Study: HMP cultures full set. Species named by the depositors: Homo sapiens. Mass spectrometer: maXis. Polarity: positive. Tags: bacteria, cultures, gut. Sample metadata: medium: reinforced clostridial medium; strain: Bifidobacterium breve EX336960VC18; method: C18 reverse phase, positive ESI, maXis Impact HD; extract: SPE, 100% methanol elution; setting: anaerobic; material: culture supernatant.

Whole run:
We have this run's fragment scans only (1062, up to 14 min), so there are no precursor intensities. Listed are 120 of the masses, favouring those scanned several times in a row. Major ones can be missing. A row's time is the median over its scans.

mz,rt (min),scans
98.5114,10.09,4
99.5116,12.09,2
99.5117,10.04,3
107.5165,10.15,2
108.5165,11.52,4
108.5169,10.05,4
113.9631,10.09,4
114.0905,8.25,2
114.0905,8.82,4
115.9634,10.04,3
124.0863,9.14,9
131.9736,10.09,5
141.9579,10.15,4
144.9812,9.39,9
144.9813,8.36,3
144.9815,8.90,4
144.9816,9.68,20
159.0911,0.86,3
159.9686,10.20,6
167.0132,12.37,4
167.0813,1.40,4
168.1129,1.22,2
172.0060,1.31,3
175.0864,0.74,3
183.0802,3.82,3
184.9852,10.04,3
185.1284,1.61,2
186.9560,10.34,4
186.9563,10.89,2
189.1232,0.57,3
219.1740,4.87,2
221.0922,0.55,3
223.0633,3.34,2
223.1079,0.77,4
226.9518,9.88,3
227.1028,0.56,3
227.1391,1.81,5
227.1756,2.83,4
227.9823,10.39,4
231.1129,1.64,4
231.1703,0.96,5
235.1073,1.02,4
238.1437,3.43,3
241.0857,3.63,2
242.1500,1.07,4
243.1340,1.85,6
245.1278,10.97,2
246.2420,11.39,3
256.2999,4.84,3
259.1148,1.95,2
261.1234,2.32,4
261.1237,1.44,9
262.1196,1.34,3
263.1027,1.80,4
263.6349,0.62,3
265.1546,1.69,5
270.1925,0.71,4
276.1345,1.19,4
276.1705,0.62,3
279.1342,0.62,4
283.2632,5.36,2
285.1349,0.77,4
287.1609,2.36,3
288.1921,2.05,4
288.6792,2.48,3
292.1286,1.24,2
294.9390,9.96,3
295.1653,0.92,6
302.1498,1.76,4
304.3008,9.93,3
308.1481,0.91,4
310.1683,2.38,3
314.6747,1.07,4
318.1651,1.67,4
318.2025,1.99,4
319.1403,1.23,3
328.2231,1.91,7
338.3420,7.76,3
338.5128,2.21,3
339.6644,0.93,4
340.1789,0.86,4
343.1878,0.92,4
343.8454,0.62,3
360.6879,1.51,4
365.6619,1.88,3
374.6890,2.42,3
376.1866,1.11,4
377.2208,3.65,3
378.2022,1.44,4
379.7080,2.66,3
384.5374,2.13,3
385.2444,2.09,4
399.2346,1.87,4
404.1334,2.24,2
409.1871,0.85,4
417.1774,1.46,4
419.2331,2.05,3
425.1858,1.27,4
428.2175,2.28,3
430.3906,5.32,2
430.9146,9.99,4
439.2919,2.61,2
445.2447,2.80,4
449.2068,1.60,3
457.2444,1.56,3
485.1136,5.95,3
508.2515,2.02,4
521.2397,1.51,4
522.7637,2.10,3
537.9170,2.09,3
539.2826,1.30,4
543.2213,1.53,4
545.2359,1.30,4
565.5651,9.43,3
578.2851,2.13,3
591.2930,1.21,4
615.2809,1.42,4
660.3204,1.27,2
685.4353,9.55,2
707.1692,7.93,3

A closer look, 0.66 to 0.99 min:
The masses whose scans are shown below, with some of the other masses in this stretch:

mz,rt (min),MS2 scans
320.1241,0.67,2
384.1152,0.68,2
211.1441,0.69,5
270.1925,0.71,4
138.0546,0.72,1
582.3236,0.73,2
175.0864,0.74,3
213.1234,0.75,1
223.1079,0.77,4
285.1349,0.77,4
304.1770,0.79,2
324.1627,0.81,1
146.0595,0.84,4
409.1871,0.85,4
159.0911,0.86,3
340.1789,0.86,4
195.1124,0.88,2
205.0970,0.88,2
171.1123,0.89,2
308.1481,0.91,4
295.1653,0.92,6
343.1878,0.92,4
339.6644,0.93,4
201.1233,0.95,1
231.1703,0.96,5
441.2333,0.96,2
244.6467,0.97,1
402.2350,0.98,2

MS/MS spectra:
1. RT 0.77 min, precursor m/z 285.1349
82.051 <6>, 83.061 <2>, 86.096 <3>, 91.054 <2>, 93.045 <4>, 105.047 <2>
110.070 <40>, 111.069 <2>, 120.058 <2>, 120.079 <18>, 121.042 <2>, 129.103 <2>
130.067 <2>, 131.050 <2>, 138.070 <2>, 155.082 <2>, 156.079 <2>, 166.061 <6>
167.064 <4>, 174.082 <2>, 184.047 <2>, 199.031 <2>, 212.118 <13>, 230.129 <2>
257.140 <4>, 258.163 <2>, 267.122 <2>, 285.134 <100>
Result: [M+H]+ of C15H16N4O2; a weak lead is CYCLO(-HIS-PHE), O=C1NC(Cc2cnc[nH]2)C(=O)NC1Cc1ccccc1 or something close to it. Class: Carboxylic acids and derivatives.
Assigned peaks: m/z 83.061 C4H7N2+ | m/z 86.096 C5H12N+ (C10H5N3O2 lost) | m/z 91.054 C7H7+ (C8H10N4O2 lost) | m/z 93.045 C5H5N2+ (C10H12N2O2 lost) | m/z 110.070 C5H8N3+ (C10H9NO2 lost) | m/z 155.082 C7H11N2O2+ (C8H6N2 lost) | m/z 166.061 C7H8N3O2+ (C8H9N lost) | m/z 212.118 C13H14N3+ (C2H3NO2 lost) | m/z 257.140 C14H17N4O+ (CO lost) | m/z 267.122 C15H15N4O+ (H2O lost) | m/z 285.134 precursor

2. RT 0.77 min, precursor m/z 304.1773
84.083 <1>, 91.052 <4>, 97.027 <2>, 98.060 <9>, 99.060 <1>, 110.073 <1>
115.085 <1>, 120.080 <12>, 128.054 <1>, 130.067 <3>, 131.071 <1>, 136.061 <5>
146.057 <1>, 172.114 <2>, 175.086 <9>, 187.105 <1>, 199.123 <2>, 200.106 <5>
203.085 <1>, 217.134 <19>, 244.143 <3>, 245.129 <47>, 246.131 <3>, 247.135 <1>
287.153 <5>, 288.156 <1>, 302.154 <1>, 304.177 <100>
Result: [M+H]+ of C15H21N5O2; probably N=C(N)NCCCC1NC(=O)C(Cc2ccccc2)NC1=O or a near isomer.
Assigned peaks: m/z 98.060 C5H8NO+ | m/z 120.080 C8H10N+ (C7H12N4O2 lost) | m/z 136.061 C5H6N5+ (C10H16O2 lost) | m/z 175.086 C10H11N2O+ (C5H11N3O lost) | m/z 199.123 C13H15N2+ (C2H7N3O2 lost) | m/z 200.106 C13H14NO+ (C2H8N4O lost) | m/z 217.134 C13H17N2O+ (C2H5N3O lost) | m/z 244.143 C14H18N3O+ (CH4N2O lost) | m/z 245.129 C14H17N2O2+ (CH5N3 lost) | m/z 304.177 precursor

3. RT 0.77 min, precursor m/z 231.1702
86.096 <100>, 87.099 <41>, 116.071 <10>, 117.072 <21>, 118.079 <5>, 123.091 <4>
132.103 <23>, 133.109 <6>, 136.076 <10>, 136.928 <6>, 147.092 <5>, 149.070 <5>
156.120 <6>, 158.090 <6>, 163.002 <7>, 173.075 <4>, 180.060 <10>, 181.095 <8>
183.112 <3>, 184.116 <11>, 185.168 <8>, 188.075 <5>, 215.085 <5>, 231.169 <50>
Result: Likely formula C11H22N2O3 ([M+H]+, ion C11H23N2O3+). Class: Carboxylic acids and derivatives. A better scan would help confirm this.
Assigned peaks: m/z 86.096 C5H12N+ (C6H11NO3 lost) | m/z 116.071 C5H10NO2+ (C6H13NO lost) | m/z 123.091 C7H11N2+ | m/z 132.103 C6H14NO2+ (C5H9NO lost) | m/z 136.076 C8H10NO+ | m/z 147.092 C9H11N2+ | m/z 231.169 precursor

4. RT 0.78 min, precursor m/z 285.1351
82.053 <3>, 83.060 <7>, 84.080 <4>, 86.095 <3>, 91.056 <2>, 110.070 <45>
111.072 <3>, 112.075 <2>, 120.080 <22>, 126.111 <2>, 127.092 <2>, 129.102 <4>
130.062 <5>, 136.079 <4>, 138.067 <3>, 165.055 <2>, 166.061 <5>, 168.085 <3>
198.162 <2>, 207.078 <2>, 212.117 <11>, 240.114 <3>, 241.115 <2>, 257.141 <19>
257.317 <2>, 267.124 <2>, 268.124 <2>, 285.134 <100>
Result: [M+H]+ of C15H16N4O2; a weak lead is CYCLO(-HIS-PHE), O=C1NC(Cc2cnc[nH]2)C(=O)NC1Cc1ccccc1 or something close to it.
Assigned peaks: m/z 83.060 C4H7N2+ | m/z 84.080 C5H10N+ | m/z 86.095 C5H12N+ (C10H5N3O2 lost) | m/z 110.070 C5H8N3+ (C10H9NO2 lost) | m/z 120.080 C8H10N+ (C7H7N3O2 lost) | m/z 166.061 C7H8N3O2+ (C8H9N lost) | m/z 212.117 C13H14N3+ (C2H3NO2 lost) | m/z 267.124 C15H15N4O+ (H2O lost) | m/z 285.134 precursor

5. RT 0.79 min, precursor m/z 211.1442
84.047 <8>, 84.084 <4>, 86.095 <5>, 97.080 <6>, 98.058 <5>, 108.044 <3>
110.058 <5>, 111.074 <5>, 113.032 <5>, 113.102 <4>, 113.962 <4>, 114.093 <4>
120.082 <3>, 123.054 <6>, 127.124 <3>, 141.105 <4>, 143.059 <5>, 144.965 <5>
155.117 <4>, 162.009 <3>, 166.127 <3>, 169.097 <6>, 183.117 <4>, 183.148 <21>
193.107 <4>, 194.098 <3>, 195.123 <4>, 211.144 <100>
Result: Ion formula C11H19N2O2+; adduct and structure open.

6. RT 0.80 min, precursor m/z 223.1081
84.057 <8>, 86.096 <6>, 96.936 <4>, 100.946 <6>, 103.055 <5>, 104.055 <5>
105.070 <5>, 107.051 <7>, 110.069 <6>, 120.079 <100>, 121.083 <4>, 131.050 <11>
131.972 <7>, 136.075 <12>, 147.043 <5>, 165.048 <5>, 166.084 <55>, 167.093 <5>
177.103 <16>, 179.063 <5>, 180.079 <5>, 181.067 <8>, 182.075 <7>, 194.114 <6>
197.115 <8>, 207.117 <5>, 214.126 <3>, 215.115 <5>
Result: Ion formula C11H15N2O3+; adduct and structure open. A better scan would help confirm this.

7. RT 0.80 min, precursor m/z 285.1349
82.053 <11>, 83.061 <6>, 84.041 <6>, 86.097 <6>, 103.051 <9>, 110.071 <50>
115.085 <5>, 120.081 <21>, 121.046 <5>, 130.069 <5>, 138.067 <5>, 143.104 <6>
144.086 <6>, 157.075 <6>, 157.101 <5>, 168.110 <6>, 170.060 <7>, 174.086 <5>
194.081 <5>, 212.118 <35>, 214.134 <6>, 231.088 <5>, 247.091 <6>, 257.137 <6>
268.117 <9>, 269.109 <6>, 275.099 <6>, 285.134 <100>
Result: Best ion formula, uncertain: C15H17N4O2+.
Structure candidates for C15H16N4O2 [M+H]+, most likely first: CYCLO(-HIS-PHE), O=C1NC(Cc2cnc[nH]2)C(=O)NC1Cc1ccccc1, p=0.44 | none of these, p=0.56
Assigned peaks: m/z 83.061 C4H7N2+ | m/z 86.097 C5H12N+ (C10H5N3O2 lost) | m/z 103.051 C3H7N2O2+ (C12H10N2 lost) | m/z 110.071 C5H8N3+ (C10H9NO2 lost) | m/z 120.081 C8H10N+ (C7H7N3O2 lost) | m/z 157.075 C10H9N2+ (C5H8N2O2 lost) | m/z 157.101 C12H13+ (C3H4N4O2 lost) | m/z 170.060 C11H8NO+ (C4H9N3O lost) | m/z 212.118 C13H14N3+ (C2H3NO2 lost) | m/z 214.134 C13H16N3+ (C2HNO2 lost) | m/z 231.088 C11H11N4O2+ (C4H6 lost) | m/z 257.137 C14H17N4O+ (CO lost) | m/z 285.134 precursor

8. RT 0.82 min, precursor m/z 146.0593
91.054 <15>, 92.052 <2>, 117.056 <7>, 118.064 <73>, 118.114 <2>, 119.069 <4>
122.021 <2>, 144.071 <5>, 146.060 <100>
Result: Ion formula C9H8NO+; adduct and structure open. A better scan would help confirm this.
Assigned peaks: m/z 91.054 C7H7+ (C2HNO lost) | m/z 118.064 C8H8N+ (CO lost) | m/z 146.060 precursor

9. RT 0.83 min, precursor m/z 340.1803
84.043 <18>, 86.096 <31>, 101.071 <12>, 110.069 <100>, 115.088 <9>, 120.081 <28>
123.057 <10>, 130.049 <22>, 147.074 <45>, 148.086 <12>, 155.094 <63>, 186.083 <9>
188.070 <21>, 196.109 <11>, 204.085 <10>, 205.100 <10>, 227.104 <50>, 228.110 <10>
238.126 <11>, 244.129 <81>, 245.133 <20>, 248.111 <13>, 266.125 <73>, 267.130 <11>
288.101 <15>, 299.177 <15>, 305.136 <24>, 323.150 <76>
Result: Fragments with one fitting formula: 130.049 C5H8NO3+, 120.081 C8H10N+, 101.071 C4H9N2O+, 86.096 C5H12N+. Possible markers: 120.081 (phenylalanine immonium), 86.096 (leucine or isoleucine immonium).

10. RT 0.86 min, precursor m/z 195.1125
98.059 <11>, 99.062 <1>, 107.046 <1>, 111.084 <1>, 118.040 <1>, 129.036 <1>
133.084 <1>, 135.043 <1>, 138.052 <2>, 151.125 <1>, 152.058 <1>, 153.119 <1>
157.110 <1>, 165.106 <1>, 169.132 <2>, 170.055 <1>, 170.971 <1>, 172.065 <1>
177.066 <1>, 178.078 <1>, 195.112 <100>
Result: Best ion formula, uncertain: C10H15N2O2+.
Assigned peaks: m/z 98.059 C5H8NO+ (C5H7NO lost) | m/z 135.043 C8H7O2+ (C2H8N2 lost) | m/z 195.112 precursor

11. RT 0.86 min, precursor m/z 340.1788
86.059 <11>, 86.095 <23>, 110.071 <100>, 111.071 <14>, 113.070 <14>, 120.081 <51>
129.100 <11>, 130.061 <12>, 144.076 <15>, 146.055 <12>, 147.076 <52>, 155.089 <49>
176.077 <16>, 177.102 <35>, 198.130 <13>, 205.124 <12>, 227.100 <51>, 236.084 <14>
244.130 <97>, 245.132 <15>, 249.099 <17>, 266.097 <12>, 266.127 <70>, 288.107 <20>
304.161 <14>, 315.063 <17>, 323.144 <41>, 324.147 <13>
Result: Fragments with one fitting formula: 120.081 C8H10N+, 86.095 C5H12N+, 86.059 C4H8NO+. Possible markers: 120.081 (phenylalanine immonium), 86.095 (leucine or isoleucine immonium).

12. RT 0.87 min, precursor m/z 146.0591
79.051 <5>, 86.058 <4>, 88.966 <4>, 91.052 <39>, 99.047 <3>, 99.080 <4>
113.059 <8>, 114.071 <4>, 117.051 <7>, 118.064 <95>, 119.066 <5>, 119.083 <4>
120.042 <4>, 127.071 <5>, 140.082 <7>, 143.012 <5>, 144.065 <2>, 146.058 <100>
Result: Precursor loses CO to 118.064. Fragments with one fitting formula: 118.064 C8H8N+.

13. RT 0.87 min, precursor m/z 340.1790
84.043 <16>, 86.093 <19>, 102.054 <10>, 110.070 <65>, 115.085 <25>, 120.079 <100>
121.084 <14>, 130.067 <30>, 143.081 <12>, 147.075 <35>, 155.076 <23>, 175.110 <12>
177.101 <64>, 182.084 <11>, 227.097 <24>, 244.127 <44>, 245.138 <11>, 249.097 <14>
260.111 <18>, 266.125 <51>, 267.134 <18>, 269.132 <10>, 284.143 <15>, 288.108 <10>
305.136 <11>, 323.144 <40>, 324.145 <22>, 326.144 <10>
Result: Fragments with one fitting formula: 143.081 C6H11N2O2+, 115.085 C5H11N2O+, 102.054 C4H8NO2+.

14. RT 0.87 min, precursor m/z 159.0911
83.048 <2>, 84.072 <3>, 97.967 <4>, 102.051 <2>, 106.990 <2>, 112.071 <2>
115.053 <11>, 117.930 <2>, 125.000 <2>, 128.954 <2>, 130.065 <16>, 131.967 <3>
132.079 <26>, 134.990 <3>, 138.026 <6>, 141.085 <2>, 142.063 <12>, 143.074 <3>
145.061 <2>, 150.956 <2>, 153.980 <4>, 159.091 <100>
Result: Ion formula C10H11N2+; adduct and structure open. A better scan would help confirm this.

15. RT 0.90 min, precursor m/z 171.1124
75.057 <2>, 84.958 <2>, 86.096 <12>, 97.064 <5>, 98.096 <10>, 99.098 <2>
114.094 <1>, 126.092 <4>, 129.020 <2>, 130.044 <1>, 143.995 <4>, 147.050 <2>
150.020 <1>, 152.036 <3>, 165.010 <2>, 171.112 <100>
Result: Likely formula C8H14N2O2 ([M+H]+, ion C8H15N2O2+). Class: Carboxylic acids and derivatives. A better scan would help confirm this.
Structure candidates for C8H14N2O2 [M+H]+, most likely first: CCC(C)C1NC(=O)CNC1=O, p=0.11 | 3-(2-methylpropyl)piperazine-2,5-dione, CC(C)CC1NC(=O)CNC1=O, p=0.10 | 3,3-diethylpiperazine-2,5-dione, CCC1(CC)NC(=O)CNC1=O, p=0.10 | 5,5-diethyl-1,3-diazinane-4,6-dione, CCC1(CC)C(=O)NCNC1=O, p=0.04 | none of these, p=0.65
Assigned peaks: m/z 86.096 C5H12N+ (C3H3NO2 lost) | m/z 97.064 C6H9O+ (C2H6N2O lost) | m/z 98.096 C6H12N+ (C2H3NO2 lost) | m/z 126.092 C7H12NO+ (CH3NO lost) | m/z 171.112 precursor

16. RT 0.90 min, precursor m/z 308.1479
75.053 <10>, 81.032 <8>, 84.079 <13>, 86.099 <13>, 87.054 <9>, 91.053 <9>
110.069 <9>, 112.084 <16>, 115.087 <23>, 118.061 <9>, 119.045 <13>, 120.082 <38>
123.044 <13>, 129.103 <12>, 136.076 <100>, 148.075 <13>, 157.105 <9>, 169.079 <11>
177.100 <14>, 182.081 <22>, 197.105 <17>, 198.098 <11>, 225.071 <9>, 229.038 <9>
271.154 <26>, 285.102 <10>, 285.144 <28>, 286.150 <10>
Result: Likely formula C16H21NO5 ([M+H]+, ion C16H22NO5+). A better scan would help confirm this.
Structure candidates for C16H21NO5 [M+H]+, most likely first: 3-(4-hydroxyphenyl)-2-(3-oxoheptanoylamino)propanoic acid, CCCCC(=O)CC(=O)NC(Cc1ccc(O)cc1)C(=O)O, p=0.34 | none of these, p=0.66
Assigned peaks: m/z 91.053 C7H7+ | m/z 120.082 C8H10N+ (C8H12O5 lost) | m/z 123.044 C7H7O2+ (C9H15NO3 lost) | m/z 136.076 C8H10NO+ (C8H12O4 lost) | m/z 148.075 C9H10NO+ (C7H12O4 lost) | m/z 182.081 C9H12NO3+ (C7H10O2 lost) | m/z 197.105 C10H15NO3+•

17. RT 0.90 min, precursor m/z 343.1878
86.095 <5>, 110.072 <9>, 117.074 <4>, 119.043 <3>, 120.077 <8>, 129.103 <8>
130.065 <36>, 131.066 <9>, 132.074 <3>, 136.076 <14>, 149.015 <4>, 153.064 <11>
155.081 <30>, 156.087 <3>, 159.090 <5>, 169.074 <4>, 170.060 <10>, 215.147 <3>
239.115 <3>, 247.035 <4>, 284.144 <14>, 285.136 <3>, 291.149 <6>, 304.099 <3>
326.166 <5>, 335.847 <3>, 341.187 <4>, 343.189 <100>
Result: Likely formula C17H22N6O2 ([M+H]+, ion C17H23N6O2+). Class: Indoles and derivatives. A better scan would help confirm this.
Structure candidates for C17H22N6O2 [M+H]+, most likely first: NC(N)=NCCCC1NC(=O)C(Cc2c[nH]c3ccccc23)NC1=O, p=0.45 | none of these, p=0.55
Assigned peaks: m/z 110.072 C5H8N3+ | m/z 120.077 C3H10N3O2+ | m/z 129.103 C6H13N2O+ | m/z 130.065 C9H8N+ | m/z 136.076 C8H10NO+ | m/z 153.064 C5H7N5O+• | m/z 155.081 C7H11N2O2+ (C10H12N4 lost) | m/z 159.090 C10H11N2+ (C7H12N4O2 lost) | m/z 170.060 C11H8NO+ (C6H15N5O lost)

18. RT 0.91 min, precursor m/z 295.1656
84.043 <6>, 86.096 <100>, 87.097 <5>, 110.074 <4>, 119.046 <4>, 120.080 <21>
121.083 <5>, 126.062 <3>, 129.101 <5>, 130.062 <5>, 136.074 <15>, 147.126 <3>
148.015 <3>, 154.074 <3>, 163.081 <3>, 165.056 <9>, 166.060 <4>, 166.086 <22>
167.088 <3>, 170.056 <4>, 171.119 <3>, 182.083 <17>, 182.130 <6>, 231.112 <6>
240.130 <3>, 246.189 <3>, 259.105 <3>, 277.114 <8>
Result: [M+H]+ of C15H22N2O4; a weak lead is H-Leu-Tyr-OH, CC(C)CC(N)C(=O)NC(Cc1ccc(O)cc1)C(=O)O or something close to it.
Assigned peaks: m/z 84.043 C4H6NO+ | m/z 86.096 C5H12N+ | m/z 120.080 C8H10N+ (C7H13NO4 lost) | m/z 129.101 C6H13N2O+ (C9H10O3 lost) | m/z 136.074 C8H10NO+ (C7H13NO3 lost) | m/z 166.086 C9H12NO2+ (C6H11NO2 lost) | m/z 182.083 C12H10N2+• | m/z 231.112 C13H15N2O2+

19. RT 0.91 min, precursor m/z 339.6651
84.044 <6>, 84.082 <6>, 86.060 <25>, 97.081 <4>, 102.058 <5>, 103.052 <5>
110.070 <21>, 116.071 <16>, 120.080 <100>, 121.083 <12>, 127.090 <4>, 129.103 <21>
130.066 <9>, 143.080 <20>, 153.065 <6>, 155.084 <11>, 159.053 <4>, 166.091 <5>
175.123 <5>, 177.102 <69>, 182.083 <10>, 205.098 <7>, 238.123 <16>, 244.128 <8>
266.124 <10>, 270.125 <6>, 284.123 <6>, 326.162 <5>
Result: Fragments with one fitting formula: 129.103 C6H13N2O+, 120.080 C8H10N+, 116.071 C5H10NO2+, 86.060 C4H8NO+, 84.044 C4H6NO+. Possible markers: 120.080 (phenylalanine immonium).

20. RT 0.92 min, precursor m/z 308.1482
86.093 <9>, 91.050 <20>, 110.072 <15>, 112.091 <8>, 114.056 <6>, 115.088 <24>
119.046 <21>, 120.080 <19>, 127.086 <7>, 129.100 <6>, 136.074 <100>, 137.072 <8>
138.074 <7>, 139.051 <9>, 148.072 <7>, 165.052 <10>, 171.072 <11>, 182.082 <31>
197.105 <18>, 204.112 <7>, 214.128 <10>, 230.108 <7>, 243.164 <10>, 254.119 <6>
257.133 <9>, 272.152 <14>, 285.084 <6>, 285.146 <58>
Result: Best ion formula, uncertain: C16H22NO5+.
Assigned peaks: m/z 120.080 C8H10N+ (C8H12O5 lost) | m/z 136.074 C8H10NO+ (C8H12O4 lost) | m/z 182.082 C9H12NO3+ (C7H10O2 lost) | m/z 197.105 C10H15NO3+•

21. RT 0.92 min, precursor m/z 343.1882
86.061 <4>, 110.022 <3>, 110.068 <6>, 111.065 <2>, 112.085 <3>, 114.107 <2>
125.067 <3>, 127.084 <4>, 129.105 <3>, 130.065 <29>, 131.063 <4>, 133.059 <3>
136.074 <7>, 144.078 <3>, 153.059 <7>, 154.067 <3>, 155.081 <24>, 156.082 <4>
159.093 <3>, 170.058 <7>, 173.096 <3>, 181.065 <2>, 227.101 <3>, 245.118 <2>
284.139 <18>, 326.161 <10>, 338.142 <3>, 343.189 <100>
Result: [M+H]+ of C17H22N6O2; a weak lead is NC(N)=NCCCC1NC(=O)C(Cc2c[nH]c3ccccc23)NC1=O or something close to it. A better scan would help confirm this.
Assigned peaks: m/z 86.061 C4H8NO+ | m/z 130.065 C9H8N+ | m/z 136.074 C6H8N4+• | m/z 155.081 C7H11N2O2+ (C10H12N4 lost) | m/z 170.058 C9H6N4+• | m/z 173.096 C12H13O+ (C5H10N6O lost) | m/z 181.065 C13H9O+ (C4H14N6O lost) | m/z 284.139 C16H18N3O2+ (CH5N3 lost) | m/z 326.161 C17H20N5O2+ (NH3 lost) | m/z 343.189 precursor

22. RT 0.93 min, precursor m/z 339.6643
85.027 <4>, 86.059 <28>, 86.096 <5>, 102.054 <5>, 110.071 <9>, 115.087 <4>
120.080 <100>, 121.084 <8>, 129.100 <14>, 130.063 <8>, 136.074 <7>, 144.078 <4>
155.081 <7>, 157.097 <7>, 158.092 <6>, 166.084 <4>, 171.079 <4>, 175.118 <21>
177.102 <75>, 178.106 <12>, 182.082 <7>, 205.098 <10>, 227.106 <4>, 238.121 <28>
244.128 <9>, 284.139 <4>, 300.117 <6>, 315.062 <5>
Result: Fragments with one fitting formula: 120.080 C8H10N+, 86.096 C5H12N+, 86.059 C4H8NO+. Possible markers: 120.080 (phenylalanine immonium).

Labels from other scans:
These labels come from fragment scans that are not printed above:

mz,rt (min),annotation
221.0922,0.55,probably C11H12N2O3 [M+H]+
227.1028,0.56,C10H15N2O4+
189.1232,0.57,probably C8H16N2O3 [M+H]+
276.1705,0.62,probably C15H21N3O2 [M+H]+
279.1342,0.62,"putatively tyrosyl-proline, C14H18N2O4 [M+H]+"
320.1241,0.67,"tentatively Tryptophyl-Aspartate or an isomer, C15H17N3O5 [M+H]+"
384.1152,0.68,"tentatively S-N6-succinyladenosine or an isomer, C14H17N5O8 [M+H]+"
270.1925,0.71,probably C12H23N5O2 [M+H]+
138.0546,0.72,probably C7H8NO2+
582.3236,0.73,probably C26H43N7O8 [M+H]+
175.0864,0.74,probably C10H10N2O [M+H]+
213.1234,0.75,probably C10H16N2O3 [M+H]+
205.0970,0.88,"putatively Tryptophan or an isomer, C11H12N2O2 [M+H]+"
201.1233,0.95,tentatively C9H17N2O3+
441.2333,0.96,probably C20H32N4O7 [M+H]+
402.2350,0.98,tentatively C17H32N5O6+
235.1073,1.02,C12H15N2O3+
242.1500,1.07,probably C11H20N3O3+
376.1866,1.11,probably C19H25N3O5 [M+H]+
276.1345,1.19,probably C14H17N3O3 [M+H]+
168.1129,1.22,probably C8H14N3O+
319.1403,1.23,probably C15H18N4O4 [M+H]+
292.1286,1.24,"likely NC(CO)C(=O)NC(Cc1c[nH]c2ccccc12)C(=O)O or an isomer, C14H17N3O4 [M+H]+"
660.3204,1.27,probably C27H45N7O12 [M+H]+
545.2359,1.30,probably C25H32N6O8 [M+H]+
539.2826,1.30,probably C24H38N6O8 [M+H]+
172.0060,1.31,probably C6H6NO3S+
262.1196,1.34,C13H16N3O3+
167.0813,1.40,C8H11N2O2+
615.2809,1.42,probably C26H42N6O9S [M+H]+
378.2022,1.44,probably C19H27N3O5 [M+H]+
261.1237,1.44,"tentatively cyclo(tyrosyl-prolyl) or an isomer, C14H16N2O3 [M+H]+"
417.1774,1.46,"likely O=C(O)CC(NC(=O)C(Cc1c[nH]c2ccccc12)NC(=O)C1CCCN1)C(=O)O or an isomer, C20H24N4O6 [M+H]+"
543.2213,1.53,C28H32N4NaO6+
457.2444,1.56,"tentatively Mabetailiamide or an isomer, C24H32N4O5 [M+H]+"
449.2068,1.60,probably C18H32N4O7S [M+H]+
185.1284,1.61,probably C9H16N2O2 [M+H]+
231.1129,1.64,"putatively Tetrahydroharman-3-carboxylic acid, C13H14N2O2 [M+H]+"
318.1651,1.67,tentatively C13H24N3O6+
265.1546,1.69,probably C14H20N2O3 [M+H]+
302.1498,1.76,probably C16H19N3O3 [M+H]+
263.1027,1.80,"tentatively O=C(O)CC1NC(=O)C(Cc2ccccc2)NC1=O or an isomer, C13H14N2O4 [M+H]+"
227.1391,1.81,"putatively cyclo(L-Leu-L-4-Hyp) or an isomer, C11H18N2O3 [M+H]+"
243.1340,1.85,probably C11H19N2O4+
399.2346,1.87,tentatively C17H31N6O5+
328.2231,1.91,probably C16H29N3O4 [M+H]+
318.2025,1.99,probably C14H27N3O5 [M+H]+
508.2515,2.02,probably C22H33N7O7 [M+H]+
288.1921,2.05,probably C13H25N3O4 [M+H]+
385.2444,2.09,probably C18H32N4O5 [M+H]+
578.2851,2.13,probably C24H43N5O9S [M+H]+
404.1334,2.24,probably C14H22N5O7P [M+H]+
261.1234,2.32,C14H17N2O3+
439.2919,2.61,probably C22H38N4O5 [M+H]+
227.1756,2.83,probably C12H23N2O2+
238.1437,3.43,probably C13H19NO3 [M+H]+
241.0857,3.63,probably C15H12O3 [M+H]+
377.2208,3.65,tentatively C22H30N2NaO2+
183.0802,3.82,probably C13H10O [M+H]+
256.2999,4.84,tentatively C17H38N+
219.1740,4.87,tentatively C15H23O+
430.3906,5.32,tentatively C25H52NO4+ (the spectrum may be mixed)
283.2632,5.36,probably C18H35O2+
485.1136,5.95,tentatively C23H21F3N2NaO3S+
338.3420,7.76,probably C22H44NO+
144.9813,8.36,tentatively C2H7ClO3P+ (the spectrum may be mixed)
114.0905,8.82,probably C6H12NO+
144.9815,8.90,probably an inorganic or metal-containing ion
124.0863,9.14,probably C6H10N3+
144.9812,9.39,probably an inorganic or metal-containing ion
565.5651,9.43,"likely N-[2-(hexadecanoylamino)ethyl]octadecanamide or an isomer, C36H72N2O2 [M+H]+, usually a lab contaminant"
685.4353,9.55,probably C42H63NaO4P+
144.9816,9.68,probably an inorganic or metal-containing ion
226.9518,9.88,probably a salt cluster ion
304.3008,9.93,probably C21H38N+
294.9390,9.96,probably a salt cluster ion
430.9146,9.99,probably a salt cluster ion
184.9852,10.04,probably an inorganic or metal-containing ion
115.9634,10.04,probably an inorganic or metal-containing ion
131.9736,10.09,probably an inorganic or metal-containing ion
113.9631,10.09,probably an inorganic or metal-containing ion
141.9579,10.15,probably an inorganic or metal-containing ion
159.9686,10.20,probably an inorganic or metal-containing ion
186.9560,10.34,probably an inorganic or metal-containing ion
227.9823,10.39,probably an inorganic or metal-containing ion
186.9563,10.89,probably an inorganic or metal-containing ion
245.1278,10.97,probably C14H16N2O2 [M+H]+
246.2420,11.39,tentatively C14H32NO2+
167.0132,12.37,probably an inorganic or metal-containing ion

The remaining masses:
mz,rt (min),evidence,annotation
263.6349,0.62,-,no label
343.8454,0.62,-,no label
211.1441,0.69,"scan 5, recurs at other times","probably C11H19N2O2+ (perhaps background, or a peak's tail)"
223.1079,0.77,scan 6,probably C11H15N2O3+
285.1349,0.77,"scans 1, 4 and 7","tentatively CYCLO(-HIS-PHE) or an isomer, C15H16N4O2 [M+H]+"
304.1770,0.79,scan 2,"likely N=C(N)NCCCC1NC(=O)C(Cc2ccccc2)NC1=O or an isomer, C15H21N5O2 [M+H]+"
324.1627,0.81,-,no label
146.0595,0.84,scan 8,probably C9H8NO+
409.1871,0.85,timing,probably [2M+H]+ of the molecule that gives 205.0970 (putatively Tryptophan or an isomer)
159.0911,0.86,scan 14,probably C10H11N2+
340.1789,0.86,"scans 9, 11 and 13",no label
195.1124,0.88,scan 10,tentatively C10H15N2O2+
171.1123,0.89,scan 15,probably C8H14N2O2 [M+H]+
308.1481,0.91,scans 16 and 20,probably C16H21NO5 [M+H]+
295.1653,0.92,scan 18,"tentatively H-Leu-Tyr-OH or an isomer, C15H22N2O4 [M+H]+"
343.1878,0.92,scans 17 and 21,"tentatively NC(N)=NCCCC1NC(=O)C(Cc2c[nH]c3ccccc23)NC1=O or an isomer, C17H22N6O2 [M+H]+"
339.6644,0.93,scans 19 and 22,no label
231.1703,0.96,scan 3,probably C11H22N2O3 [M+H]+
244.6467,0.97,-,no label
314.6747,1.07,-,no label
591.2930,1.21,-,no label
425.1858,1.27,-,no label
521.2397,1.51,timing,probably [2M+H]+ of the molecule that gives 261.1237 (tentatively cyclo(tyrosyl-prolyl) or an isomer)
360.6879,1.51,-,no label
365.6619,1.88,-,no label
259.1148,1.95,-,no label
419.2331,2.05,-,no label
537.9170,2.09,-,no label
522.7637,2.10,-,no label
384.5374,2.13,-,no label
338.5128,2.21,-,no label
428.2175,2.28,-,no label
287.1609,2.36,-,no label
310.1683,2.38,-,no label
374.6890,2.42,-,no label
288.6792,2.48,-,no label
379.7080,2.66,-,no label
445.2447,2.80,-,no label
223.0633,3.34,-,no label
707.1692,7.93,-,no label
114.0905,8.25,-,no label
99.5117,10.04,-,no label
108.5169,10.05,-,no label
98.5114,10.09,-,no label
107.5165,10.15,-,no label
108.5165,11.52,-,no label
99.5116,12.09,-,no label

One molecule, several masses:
- At 0.88 min, 2 masses probably come from one molecule, putatively Tryptophan or an isomer (C11H12N2O2): 205.0970 [M+H]+ and 409.1871 [2M+H]+.
- At 1.44 min, 2 masses probably come from one molecule, tentatively cyclo(tyrosyl-prolyl) or an isomer (C14H16N2O3): 261.1237 [M+H]+ and 521.2397 [2M+H]+.